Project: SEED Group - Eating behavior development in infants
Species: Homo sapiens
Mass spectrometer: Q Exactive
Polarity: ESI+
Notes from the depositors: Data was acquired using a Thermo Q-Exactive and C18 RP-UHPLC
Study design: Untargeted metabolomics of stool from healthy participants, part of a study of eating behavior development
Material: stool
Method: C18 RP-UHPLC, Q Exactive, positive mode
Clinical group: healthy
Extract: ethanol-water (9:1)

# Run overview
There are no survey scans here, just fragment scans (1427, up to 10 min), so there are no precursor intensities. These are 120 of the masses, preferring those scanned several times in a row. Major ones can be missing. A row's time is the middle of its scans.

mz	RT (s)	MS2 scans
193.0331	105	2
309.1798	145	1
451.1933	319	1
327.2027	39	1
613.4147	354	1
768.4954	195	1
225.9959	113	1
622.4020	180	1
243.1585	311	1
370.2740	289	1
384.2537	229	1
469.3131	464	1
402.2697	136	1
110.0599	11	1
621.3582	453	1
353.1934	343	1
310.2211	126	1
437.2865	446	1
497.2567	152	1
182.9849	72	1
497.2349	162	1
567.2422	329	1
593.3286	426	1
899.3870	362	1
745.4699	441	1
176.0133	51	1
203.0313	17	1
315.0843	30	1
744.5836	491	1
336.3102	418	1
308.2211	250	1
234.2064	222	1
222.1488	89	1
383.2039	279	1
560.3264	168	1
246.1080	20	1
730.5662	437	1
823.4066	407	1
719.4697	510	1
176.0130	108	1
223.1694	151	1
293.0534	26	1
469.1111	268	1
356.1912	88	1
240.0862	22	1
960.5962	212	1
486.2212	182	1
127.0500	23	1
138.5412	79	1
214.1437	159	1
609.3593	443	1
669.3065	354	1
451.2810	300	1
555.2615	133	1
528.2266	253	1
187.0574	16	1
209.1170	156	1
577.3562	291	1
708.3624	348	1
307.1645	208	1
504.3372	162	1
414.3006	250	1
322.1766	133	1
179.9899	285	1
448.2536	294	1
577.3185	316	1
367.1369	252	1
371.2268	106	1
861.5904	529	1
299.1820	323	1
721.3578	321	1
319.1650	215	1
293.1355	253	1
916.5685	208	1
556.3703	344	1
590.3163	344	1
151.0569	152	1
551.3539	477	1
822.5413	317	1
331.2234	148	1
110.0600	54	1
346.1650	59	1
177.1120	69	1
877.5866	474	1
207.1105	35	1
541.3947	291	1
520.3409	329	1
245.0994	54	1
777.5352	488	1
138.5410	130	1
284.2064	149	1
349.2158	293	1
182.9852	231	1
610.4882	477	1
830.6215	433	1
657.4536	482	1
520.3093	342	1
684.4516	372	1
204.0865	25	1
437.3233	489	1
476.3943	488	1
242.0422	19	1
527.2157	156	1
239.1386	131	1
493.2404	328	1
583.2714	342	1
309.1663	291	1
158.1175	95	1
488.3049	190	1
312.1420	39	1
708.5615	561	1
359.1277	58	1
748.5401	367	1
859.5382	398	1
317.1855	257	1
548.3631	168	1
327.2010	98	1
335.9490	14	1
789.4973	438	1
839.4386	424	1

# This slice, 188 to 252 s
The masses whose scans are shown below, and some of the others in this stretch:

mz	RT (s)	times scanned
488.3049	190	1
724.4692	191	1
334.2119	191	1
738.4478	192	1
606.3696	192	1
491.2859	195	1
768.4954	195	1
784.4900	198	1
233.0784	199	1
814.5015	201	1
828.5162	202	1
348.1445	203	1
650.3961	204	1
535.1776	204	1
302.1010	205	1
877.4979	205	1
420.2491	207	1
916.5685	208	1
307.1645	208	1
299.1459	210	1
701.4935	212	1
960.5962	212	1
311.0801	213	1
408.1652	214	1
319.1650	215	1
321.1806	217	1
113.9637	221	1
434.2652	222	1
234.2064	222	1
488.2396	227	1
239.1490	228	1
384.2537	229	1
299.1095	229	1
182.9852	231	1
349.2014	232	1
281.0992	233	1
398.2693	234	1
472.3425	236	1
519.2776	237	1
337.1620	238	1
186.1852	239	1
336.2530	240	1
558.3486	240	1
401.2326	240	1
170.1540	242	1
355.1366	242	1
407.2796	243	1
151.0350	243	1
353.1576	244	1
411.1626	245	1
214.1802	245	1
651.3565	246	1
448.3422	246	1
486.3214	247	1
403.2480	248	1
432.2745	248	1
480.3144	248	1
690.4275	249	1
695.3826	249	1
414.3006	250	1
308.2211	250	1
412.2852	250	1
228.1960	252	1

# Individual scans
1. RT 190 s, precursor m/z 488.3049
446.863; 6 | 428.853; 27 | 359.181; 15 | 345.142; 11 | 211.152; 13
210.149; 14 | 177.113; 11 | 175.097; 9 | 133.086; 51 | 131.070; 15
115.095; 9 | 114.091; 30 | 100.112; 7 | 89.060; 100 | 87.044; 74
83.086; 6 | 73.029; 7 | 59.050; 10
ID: Ion formula C21H46NO11+; adduct and structure open. This scan alone may not settle the call.
Fragment ions:
210.149 = C12H20NO2+
177.113 = C8H17O4+
175.097 = C8H15O4+
131.070 = C6H11O3+
89.060 = C4H9O2+
87.044 = C4H7O2+
83.086 = C6H11+
73.029 = C3H5O2+
59.050 = C3H7O+

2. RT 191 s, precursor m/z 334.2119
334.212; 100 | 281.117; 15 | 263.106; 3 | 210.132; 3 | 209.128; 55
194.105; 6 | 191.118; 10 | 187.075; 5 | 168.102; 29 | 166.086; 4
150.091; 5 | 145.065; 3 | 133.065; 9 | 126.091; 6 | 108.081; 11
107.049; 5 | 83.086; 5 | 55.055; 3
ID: Ion C18H28N3O3+; neutral C18H27N3O3, RDBE 7; structure open.
Fragment ions:
334.212 = C18H28N3O3+ precursor
209.128 = C11H17N2O2+
194.105 = C10H14N2O2+•
191.118 = C11H15N2O+
187.075 = C12H11O2+
168.102 = C9H14NO2+
166.086 = C9H12NO2+
150.091 = C9H12NO+
145.065 = C10H9O+
133.065 = C9H9O+
126.091 = C7H12NO+
108.081 = C7H10N+
107.049 = C7H7O+
83.086 = C6H11+
55.055 = C4H7+

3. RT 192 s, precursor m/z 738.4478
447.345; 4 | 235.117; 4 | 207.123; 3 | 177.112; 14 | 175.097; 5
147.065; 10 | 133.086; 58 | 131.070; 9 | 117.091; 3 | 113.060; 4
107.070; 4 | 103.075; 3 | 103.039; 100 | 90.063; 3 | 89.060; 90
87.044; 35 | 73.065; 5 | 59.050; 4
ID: Ion C32H68NO17+, likely [M+NH4]+ of C32H64O17; structure open.
Structure candidates for C32H64O17 [M+NH4]+, most likely first:
CC(C)(C)OC(=O)COCCOCCOCCOCCOCCOCCOCCOCCOCCOCCOCCOCCOCCOO (in silico): 7%
CC(=O)OCCOCCOCCOCCOCCOCCOCCOCCOCCOCCOCCOCCOCCOCCOCCO: 4%
other: 89%
Fragment ions:
177.112 = C8H17O4+
175.097 = C8H15O4+
147.065 = C6H11O4+
131.070 = C6H11O3+
113.060 = C6H9O2+
103.039 = C4H7O3+
89.060 = C4H9O2+
87.044 = C4H7O2+
73.065 = C4H9O+
59.050 = C3H7O+

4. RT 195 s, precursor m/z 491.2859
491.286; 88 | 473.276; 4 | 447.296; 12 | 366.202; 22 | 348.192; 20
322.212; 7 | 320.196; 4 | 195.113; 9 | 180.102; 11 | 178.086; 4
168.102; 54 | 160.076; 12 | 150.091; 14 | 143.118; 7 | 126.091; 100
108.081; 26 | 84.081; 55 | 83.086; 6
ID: Ion C25H39N4O6+, likely [M+H]+ of C25H38N4O6; structure open.
Fragment ions:
491.286 = C25H39N4O6+ precursor
473.276 = C25H37N4O5+ loss of H2O
447.296 = C24H39N4O4+ loss of CO2
366.202 = C18H28N3O5+
348.192 = C18H26N3O4+
322.212 = C17H28N3O3+
320.196 = C17H26N3O3+
195.113 = C10H15N2O2+
180.102 = C10H14NO2+
178.086 = C10H12NO2+
168.102 = C9H14NO2+
160.076 = C10H10NO+
150.091 = C9H12NO+
143.118 = C7H15N2O+
126.091 = C7H12NO+
108.081 = C7H10N+
84.081 = C5H10N+
83.086 = C6H11+

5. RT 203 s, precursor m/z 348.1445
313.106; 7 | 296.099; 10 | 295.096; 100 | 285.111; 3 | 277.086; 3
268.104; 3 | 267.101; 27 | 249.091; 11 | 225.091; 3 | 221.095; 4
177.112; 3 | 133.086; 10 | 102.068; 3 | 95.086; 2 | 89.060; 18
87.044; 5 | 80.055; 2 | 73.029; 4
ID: Ion C18H22NO6+, likely [M+NH4]+ of C18H18O6; structure open.
Fragment ions:
313.106 = C18H17O5+ loss of H2O + NH3
295.096 = C18H15O4+ loss of 2 H2O + NH3
267.101 = C17H15O3+
249.091 = C17H13O2+
221.095 = C16H13O+
89.060 = C4H9O2+
87.044 = C4H7O2+
73.029 = C3H5O2+

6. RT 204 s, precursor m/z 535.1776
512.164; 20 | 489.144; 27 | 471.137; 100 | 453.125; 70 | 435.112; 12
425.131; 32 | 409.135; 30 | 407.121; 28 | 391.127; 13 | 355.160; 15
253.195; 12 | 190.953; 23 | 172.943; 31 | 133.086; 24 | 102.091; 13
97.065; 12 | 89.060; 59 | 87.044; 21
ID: By mass alone: 102.091 C5H12NO+, 97.065 C6H9O+, 89.060 C4H9O2+, 87.044 C4H7O2+. Formula: undetermined. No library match.

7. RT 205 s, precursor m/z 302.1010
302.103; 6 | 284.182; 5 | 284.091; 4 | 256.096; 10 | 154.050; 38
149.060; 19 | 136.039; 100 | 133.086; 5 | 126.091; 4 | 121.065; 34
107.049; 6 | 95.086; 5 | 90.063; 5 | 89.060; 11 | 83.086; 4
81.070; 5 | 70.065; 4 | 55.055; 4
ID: Best ion formula, uncertain: C16H16NO5+. This scan alone may not settle the call.
Fragment ions:
302.103 = C16H16NO5+ precursor
284.091 = C16H14NO4+ loss of H2O
256.096 = C15H14NO3+ loss of CH2O2
154.050 = C7H8NO3+
149.060 = C9H9O2+
136.039 = C7H6NO2+
121.065 = C8H9O+
107.049 = C7H7O+
95.086 = C7H11+
89.060 = C4H9O2+
81.070 = C6H9+
70.065 = C4H8N+

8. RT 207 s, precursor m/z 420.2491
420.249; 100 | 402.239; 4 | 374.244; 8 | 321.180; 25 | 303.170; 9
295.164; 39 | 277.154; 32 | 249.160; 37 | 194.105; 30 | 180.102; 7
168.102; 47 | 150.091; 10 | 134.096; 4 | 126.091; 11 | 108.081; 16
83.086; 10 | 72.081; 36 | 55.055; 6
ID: Ion formula C22H34N3O5+; adduct and structure open.
Fragment ions:
420.249 = C22H34N3O5+ precursor
402.239 = C22H32N3O4+ loss of H2O
374.244 = C21H32N3O3+ loss of CH2O2
321.180 = C17H25N2O4+ loss of C5H9NO
303.170 = C17H23N2O3+
295.164 = C15H23N2O4+
277.154 = C15H21N2O3+
249.160 = C14H21N2O2+
194.105 = C10H14N2O2+•
180.102 = C10H14NO2+
168.102 = C9H14NO2+
150.091 = C9H12NO+
134.096 = C9H12N+
126.091 = C7H12NO+
108.081 = C7H10N+
83.086 = C6H11+
72.081 = C4H10N+
55.055 = C4H7+

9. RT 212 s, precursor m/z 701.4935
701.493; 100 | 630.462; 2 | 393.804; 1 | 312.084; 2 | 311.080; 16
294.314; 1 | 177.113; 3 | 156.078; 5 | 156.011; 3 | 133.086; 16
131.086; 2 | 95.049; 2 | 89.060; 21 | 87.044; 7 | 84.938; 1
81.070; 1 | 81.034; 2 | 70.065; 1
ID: By mass alone: 131.086 C10H11+, 95.049 C6H7O+, 89.060 C4H9O2+, 87.044 C4H7O2+, 81.070 C6H9+, 81.034 C5H5O+, 70.065 C4H8N+. Formula: undetermined. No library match.

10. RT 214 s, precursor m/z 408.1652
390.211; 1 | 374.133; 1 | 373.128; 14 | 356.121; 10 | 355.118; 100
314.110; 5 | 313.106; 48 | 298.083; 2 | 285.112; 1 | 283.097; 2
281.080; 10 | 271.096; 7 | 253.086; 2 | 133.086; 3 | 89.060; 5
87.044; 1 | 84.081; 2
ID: [M+NH4]+ of C20H22O8; best candidate, uncertain: COc1cc(CCC(=O)O)cc(-c2cc(CCC(=O)O)cc(OC)c2O)c1O. Likely class: Phenylpropanoic acids.
Structure candidates for C20H22O8 [M+NH4]+, most likely first:
COc1cc(CCC(=O)O)cc(-c2cc(CCC(=O)O)cc(OC)c2O)c1O: 64%
other: 36%
Fragment ions:
373.128 = C20H21O7+ loss of H2O + NH3
355.118 = C20H19O6+ loss of 2 H2O + NH3
313.106 = C18H17O5+
281.080 = C17H13O4+
271.096 = C16H15O4+
89.060 = C4H9O2+

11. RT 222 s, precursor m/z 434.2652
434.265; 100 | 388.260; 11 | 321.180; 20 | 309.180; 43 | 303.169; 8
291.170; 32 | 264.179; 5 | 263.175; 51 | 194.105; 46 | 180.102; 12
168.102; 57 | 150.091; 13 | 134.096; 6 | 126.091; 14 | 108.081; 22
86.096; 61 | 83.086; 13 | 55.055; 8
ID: Ion formula C23H36N3O5+; adduct and structure open.
Fragment ions:
434.265 = C23H36N3O5+ precursor
388.260 = C22H34N3O3+ loss of CH2O2
321.180 = C17H25N2O4+
309.180 = C16H25N2O4+
303.169 = C17H23N2O3+
291.170 = C16H23N2O3+
263.175 = C15H23N2O2+
194.105 = C10H14N2O2+•
180.102 = C10H14NO2+
168.102 = C9H14NO2+
150.091 = C9H12NO+
134.096 = C9H12N+
126.091 = C7H12NO+
108.081 = C7H10N+
86.096 = C5H12N+
83.086 = C6H11+
55.055 = C4H7+

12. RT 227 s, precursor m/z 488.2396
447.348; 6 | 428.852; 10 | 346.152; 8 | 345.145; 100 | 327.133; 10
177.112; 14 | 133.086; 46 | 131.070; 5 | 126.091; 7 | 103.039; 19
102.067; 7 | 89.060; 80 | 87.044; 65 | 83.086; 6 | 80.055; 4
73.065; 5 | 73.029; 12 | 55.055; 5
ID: By mass alone: 131.070 C6H11O3+, 126.091 C7H12NO+, 103.039 C4H7O3+, 89.060 C4H9O2+, 87.044 C4H7O2+, 83.086 C6H11+, 73.029 C3H5O2+. Formula: undetermined. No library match.

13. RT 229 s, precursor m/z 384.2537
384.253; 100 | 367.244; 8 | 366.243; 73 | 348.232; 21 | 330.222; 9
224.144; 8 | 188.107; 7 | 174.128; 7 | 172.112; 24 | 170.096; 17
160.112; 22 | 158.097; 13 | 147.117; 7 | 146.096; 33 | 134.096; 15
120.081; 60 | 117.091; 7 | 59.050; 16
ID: Best ion formula, uncertain: C24H34NO3+.
Fragment ions:
384.253 = C24H34NO3+ precursor
366.243 = C24H32NO2+ loss of H2O
348.232 = C24H30NO+ loss of 2 H2O
330.222 = C24H28N+ loss of 3 H2O
224.144 = C16H18N+
188.107 = C12H14NO+
174.128 = C12H16N+
172.112 = C12H14N+
170.096 = C12H12N+
160.112 = C11H14N+
158.097 = C11H12N+
147.117 = C11H15+
146.096 = C10H12N+
134.096 = C9H12N+
120.081 = C8H10N+
117.091 = C6H13O2+

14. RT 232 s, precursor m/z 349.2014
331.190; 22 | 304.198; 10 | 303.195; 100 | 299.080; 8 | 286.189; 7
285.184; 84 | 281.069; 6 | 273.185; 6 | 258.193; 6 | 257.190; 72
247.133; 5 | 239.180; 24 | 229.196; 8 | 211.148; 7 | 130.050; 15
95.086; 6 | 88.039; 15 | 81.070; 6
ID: Ion C20H29O5+, likely [M+H]+ of C20H28O5; structure open.
Structure candidates for C20H28O5 [M+H]+, most likely first:
Gibberellin A53, C=C1CC23CC1(O)CCC2C1(C)CCCC(C)(C(=O)O)C1C3C(=O)O: 9%
C=C1CC23CC1CCC2C1(CO)CCCC(C)(C(=O)O)C1C3C(=O)O: 7%
C=C1CC2(C=O)CC1CCC2C1(C)CCCC(C)(C(=O)O)C1C(=O)O: 3%
other: 81%
Fragment ions:
331.190 = C20H27O4+ loss of H2O
303.195 = C19H27O3+ loss of CH2O2
285.184 = C19H25O2+ loss of CH2O2 + H2O
273.185 = C18H25O2+ loss of C2H4O3
257.190 = C18H25O+ loss of C2H4O4
247.133 = C15H19O3+
239.180 = C18H23+
229.196 = C17H25+
211.148 = C16H19+
95.086 = C7H11+
81.070 = C6H9+

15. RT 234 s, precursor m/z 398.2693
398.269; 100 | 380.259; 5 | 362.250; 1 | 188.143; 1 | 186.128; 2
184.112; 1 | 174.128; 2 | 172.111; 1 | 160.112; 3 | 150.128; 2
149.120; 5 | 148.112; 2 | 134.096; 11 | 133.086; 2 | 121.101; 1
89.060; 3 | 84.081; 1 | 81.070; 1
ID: Best ion formula, uncertain: C25H36NO3+.
Structure candidates for C25H35NO3 [M+H]+, most likely first:
C=C1CCCC2(C)CC3OC(=O)C(CN(C)C(C)C(O)c4ccccc4)C3CC12: 33%
CC1=C2CC3C(CC2(C)CCC1)OC(=O)C3CN(C)C(C)C(O)c1ccccc1: 8%
C=C1CCCC2(C)CC3OC(=O)C(CN(C)CC(C)(O)c4ccccc4)C3CC12: 5%
other: 54%
Fragment ions:
398.269 = C25H36NO3+ precursor
380.259 = C25H34NO2+ loss of H2O
188.143 = C13H18N+
186.128 = C13H16N+
184.112 = C13H14N+
174.128 = C12H16N+
172.111 = C12H14N+
160.112 = C11H14N+
150.128 = C10H16N+
149.120 = C10H15N+•
148.112 = C10H14N+
134.096 = C9H12N+
121.101 = C9H13+
84.081 = C5H10N+
81.070 = C6H9+

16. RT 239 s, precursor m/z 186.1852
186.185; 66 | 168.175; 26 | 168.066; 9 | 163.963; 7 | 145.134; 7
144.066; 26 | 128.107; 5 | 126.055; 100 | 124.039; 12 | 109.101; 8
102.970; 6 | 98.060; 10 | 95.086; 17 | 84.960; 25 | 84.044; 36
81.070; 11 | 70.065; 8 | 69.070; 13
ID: Best ion formula, uncertain: C11H24NO+.

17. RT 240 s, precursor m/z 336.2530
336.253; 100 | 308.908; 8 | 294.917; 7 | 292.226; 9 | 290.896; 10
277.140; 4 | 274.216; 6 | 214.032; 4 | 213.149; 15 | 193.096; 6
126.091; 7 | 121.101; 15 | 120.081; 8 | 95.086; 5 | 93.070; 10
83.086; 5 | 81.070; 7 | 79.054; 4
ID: Ion formula C20H34NO3+; adduct and structure open.
Structure candidates for C20H30O3 [M+NH4]+, most likely first:
Steviol, C=C1CC23CCC4C(C)(C(=O)O)CCCC4(C)C2CCC1(O)C3: 26%
other: 74%
Fragment ions:
336.253 = C20H34NO3+ precursor
292.226 = C18H30NO2+ loss of C2H4O
274.216 = C18H28NO+ loss of C2H6O2
213.149 = C12H21O3+
126.091 = C7H12NO+
121.101 = C9H13+
120.081 = C8H10N+
95.086 = C7H11+
93.070 = C7H9+
83.086 = C6H11+
81.070 = C6H9+
79.054 = C6H7+

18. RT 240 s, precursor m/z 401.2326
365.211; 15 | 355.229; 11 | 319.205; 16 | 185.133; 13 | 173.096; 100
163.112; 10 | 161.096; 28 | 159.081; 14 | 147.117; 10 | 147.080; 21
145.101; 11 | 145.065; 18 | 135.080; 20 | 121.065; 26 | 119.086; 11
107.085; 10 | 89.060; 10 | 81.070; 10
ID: Ion C24H33O5+, likely [M+H]+ of C24H32O5; structure open. Likely class: Steroids and steroid derivatives.
Fragment ions:
365.211 = C24H29O3+ loss of 2 H2O
319.205 = C23H27O+
185.133 = C14H17+
173.096 = C12H13O+
163.112 = C11H15O+
161.096 = C11H13O+
159.081 = C11H11O+
147.117 = C11H15+
147.080 = C10H11O+
145.101 = C11H13+
145.065 = C10H9O+
135.080 = C9H11O+
121.065 = C8H9O+
119.086 = C9H11+
107.085 = C8H11+
81.070 = C6H9+

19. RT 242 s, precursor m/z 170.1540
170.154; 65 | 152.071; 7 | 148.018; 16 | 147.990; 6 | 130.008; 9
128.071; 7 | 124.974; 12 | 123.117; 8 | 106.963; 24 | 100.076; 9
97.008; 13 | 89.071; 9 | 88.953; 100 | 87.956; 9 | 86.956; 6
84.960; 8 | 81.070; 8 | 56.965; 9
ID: Best ion formula, uncertain: C10H20NO+. Some main peaks are unassigned, so the spectrum may be mixed.

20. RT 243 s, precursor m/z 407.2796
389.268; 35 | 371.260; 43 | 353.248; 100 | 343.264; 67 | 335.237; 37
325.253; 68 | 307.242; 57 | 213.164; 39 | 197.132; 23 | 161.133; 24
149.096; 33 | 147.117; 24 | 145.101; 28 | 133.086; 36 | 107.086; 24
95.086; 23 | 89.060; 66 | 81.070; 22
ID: Ion C24H39O5+, likely [M+H]+ of C24H38O5; structure open. Likely class: Steroids and steroid derivatives.
Structure candidates for C24H38O5 [M+H]+, most likely first:
3-alpha-7-beta-12-keto, CC(CCC(=O)O)C1CCC2C3C(O)CC4CC(O)CCC4(C)C3CC(=O)C12C: 7%
CC(CCC(=O)O)C1CCC2C3CCC4CC(O)CCC4(C)C3C(O)C(=O)C12C: 7%
3alpha,9alpha-Dihydroxy-11-oxo-5beta-cholan-24-oic Acid, CC(CCC(=O)O)C1CCC2C3CCC4CC(O)CCC4(C)C3(O)C(=O)CC12C: 5%
CC(CCC(=O)O)C1CC(=O)C2C3CCC4CC(O)CCC4(C)C3CC(O)C12C: 3%
other: 78%
Fragment ions:
389.268 = C24H37O4+ loss of H2O
353.248 = C24H33O2+ loss of 3 H2O
343.264 = C23H35O2+ loss of CH2O2 + H2O
335.237 = C24H31O+
325.253 = C23H33O+
307.242 = C23H31+
213.164 = C16H21+
197.132 = C15H17+
161.133 = C12H17+
149.096 = C10H13O+
147.117 = C11H15+
145.101 = C11H13+
107.086 = C8H11+
95.086 = C7H11+
81.070 = C6H9+

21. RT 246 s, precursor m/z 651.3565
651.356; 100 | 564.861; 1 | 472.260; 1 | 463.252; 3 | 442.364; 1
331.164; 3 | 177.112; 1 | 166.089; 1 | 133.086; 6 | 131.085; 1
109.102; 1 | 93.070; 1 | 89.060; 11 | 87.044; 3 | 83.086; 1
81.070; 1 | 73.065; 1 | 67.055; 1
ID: Ion C29H56NaO14+, likely [M+Na]+ of C29H56O14; structure open. This ion alone may not settle the call.
Fragment ions:
651.356 = C29H56NaO14+ precursor
177.112 = C8H17O4+
131.085 = C10H11+
109.102 = C8H13+
93.070 = C7H9+
89.060 = C4H9O2+
87.044 = C4H7O2+
83.086 = C6H11+
81.070 = C6H9+
73.065 = C4H9O+
67.055 = C5H7+

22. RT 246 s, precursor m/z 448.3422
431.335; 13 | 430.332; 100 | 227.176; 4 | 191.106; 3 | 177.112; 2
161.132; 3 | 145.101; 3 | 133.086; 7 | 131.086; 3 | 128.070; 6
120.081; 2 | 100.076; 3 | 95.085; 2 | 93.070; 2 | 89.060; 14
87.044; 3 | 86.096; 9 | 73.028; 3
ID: Ion formula C27H46NO4+; adduct and structure open. Likely class: Steroids and steroid derivatives.
Fragment ions:
430.332 = C27H44NO3+ loss of H2O
128.070 = C6H10NO2+
86.096 = C5H12N+

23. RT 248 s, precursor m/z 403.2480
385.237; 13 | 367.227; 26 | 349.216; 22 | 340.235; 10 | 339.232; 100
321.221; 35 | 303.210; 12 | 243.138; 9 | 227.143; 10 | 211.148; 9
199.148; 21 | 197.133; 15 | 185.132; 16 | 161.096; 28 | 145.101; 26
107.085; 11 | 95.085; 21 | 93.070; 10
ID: Ion C24H35O5+, likely [M+H]+ of C24H34O5; structure open. Likely class: Steroids and steroid derivatives.
Structure candidates for C24H34O5 [M+H]+, most likely first:
CC(CCC(=O)O)C1CCC2C3CC(=O)C4CC(=O)CCC4(C)C3CC(=O)C12C: 8%
Dehydrocholic acid, CC(CCC(=O)O)C1CCC2C3C(=O)CC4CC(=O)CCC4(C)C3CC(=O)C12C: 6%
other: 86%
Fragment ions:
385.237 = C24H33O4+ loss of H2O
367.227 = C24H31O3+ loss of 2 H2O
349.216 = C24H29O2+ loss of 3 H2O
339.232 = C23H31O2+ loss of CH2O2 + H2O
321.221 = C23H29O+
303.210 = C23H27+
243.138 = C16H19O2+
227.143 = C16H19O+
211.148 = C16H19+
199.148 = C15H19+
197.133 = C15H17+
185.132 = C14H17+
161.096 = C11H13O+
145.101 = C11H13+
107.085 = C8H11+
95.085 = C7H11+
93.070 = C7H9+

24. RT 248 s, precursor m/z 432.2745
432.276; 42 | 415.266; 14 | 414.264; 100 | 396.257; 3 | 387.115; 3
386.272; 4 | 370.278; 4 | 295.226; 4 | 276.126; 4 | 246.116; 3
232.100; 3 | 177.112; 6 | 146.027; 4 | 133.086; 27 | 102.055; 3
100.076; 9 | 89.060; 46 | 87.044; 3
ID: Best ion formula, uncertain: C25H38NO5+.
Fragment ions:
432.276 = C25H38NO5+ precursor
414.264 = C25H36NO4+ loss of H2O
295.226 = C18H31O3+
100.076 = C5H10NO+

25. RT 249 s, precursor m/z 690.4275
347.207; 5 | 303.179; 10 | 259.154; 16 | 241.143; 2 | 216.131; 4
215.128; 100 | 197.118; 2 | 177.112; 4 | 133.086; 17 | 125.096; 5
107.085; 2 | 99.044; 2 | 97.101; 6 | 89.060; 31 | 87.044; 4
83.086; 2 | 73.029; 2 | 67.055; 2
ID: Ion C31H64NO15+, likely [M+NH4]+ of C31H60O15; structure open.
Structure candidates for C31H60O15 [M+NH4]+, most likely first:
O=C(O)CCCCCCCC(=O)OCCOCCOCCOCCOCCOCCOCCOCCOCCOCCOCCO (in silico): 20%
other: 80%
Fragment ions:
347.207 = C17H31O7+
303.179 = C15H27O6+
259.154 = C13H23O5+
215.128 = C11H19O4+
125.096 = C8H13O+
97.101 = C7H13+
89.060 = C4H9O2+
87.044 = C4H7O2+

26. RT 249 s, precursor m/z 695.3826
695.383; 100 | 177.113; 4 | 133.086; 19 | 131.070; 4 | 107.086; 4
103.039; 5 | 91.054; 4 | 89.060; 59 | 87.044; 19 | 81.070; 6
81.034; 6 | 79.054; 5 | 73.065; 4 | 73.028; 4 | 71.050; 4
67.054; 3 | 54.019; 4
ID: Appears at about the same time as scan 25, and together they fit one molecule, C31H60O15, as [M+NH4]+ there and [M+Na]+ here. That would make the ion C31H60NaO15+.
Fragment ions:
695.383 = C31H60NaO15+ precursor
177.113 = C8H17O4+
131.070 = C6H11O3+
107.086 = C8H11+
103.039 = C4H7O3+
91.054 = C7H7+
89.060 = C4H9O2+
87.044 = C4H7O2+
81.070 = C6H9+
81.034 = C5H5O+
79.054 = C6H7+
73.065 = C4H9O+
73.028 = C3H5O2+
71.050 = C4H7O+
67.054 = C5H7+

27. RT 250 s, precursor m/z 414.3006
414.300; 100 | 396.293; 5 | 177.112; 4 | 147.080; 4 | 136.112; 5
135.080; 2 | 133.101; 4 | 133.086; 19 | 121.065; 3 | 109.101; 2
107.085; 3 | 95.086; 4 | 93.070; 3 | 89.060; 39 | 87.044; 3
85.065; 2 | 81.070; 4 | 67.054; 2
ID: Best ion formula, uncertain: C26H40NO3+.
Fragment ions:
414.300 = C26H40NO3+ precursor
147.080 = C10H11O+
136.112 = C9H14N+
135.080 = C9H11O+
121.065 = C8H9O+
109.101 = C8H13+
107.085 = C8H11+
95.086 = C7H11+
93.070 = C7H9+
87.044 = C4H7O2+
85.065 = C5H9O+
81.070 = C6H9+
67.054 = C5H7+

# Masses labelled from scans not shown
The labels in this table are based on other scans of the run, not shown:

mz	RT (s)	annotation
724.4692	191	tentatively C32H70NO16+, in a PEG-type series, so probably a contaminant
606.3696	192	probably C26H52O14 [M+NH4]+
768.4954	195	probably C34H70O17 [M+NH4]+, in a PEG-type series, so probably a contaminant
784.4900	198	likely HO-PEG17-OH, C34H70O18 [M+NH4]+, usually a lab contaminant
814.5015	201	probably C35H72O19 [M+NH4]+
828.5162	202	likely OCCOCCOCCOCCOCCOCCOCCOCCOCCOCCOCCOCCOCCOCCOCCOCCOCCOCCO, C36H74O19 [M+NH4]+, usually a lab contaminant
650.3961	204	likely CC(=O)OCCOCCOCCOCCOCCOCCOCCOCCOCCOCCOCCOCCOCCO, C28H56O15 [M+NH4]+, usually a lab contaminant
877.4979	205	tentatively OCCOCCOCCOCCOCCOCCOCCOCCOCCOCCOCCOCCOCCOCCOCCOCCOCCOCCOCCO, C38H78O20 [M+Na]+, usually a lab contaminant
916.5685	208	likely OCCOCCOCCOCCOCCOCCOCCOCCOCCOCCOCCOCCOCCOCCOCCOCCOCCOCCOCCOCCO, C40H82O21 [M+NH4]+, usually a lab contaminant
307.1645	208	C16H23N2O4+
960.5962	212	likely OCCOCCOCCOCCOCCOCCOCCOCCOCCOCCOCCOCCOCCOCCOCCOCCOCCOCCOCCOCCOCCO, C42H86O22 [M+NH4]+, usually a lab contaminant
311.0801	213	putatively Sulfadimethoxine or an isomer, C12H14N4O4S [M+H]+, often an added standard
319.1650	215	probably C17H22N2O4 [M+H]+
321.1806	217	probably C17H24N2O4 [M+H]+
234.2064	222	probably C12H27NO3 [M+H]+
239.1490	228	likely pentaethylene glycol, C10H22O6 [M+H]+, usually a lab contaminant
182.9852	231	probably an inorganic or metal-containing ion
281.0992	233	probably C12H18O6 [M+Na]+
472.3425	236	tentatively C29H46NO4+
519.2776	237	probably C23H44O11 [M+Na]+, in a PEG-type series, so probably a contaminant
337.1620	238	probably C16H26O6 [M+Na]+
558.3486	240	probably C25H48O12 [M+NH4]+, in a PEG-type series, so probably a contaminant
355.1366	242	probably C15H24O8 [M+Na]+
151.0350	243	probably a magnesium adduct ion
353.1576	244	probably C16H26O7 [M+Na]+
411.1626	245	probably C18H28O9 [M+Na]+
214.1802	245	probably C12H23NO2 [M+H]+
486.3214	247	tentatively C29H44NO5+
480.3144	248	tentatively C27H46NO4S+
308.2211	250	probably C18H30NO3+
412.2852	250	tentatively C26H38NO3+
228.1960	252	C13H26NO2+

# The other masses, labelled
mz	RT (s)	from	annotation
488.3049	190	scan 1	probably C21H46NO11+
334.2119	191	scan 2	C18H28N3O3+
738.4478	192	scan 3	probably C32H64O17 [M+NH4]+
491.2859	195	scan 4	probably C25H38N4O6 [M+H]+
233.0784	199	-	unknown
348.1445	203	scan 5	probably C18H18O6 [M+NH4]+
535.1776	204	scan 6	unknown
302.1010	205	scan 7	tentatively C16H16NO5+
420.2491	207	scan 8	C22H34N3O5+
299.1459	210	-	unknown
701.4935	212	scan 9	unknown
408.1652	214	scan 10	tentatively COc1cc(CCC(=O)O)cc(-c2cc(CCC(=O)O)cc(OC)c2O)c1O, C20H22O8 [M+NH4]+
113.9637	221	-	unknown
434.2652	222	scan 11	C23H36N3O5+
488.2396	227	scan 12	unknown
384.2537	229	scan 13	tentatively C24H34NO3+
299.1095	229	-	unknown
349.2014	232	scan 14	probably C20H28O5 [M+H]+
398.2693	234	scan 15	tentatively C25H36NO3+
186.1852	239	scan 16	tentatively C11H24NO+
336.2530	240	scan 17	C20H34NO3+
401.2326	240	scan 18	probably C24H32O5 [M+H]+
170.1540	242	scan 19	tentatively C10H20NO+ (the spectrum may be mixed)
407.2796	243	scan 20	probably C24H38O5 [M+H]+
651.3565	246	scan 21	probably C29H56O14 [M+Na]+, in a PEG-type series, so probably a contaminant
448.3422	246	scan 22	C27H46NO4+
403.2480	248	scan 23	probably C24H34O5 [M+H]+
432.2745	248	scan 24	tentatively C25H38NO5+
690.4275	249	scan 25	probably C31H60O15 [M+NH4]+, in a PEG-type series, so probably a contaminant
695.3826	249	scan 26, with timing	probably [M+Na]+ of the molecule that gives 690.4275 (C31H60O15), in a PEG-type series, so probably a contaminant
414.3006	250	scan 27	tentatively C26H40NO3+

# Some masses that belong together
- At 249 s, 2 masses probably come from one molecule, C31H60O15, in a PEG-type series, so probably a contaminant: 690.4275 [M+NH4]+ and 695.3826 [M+Na]+.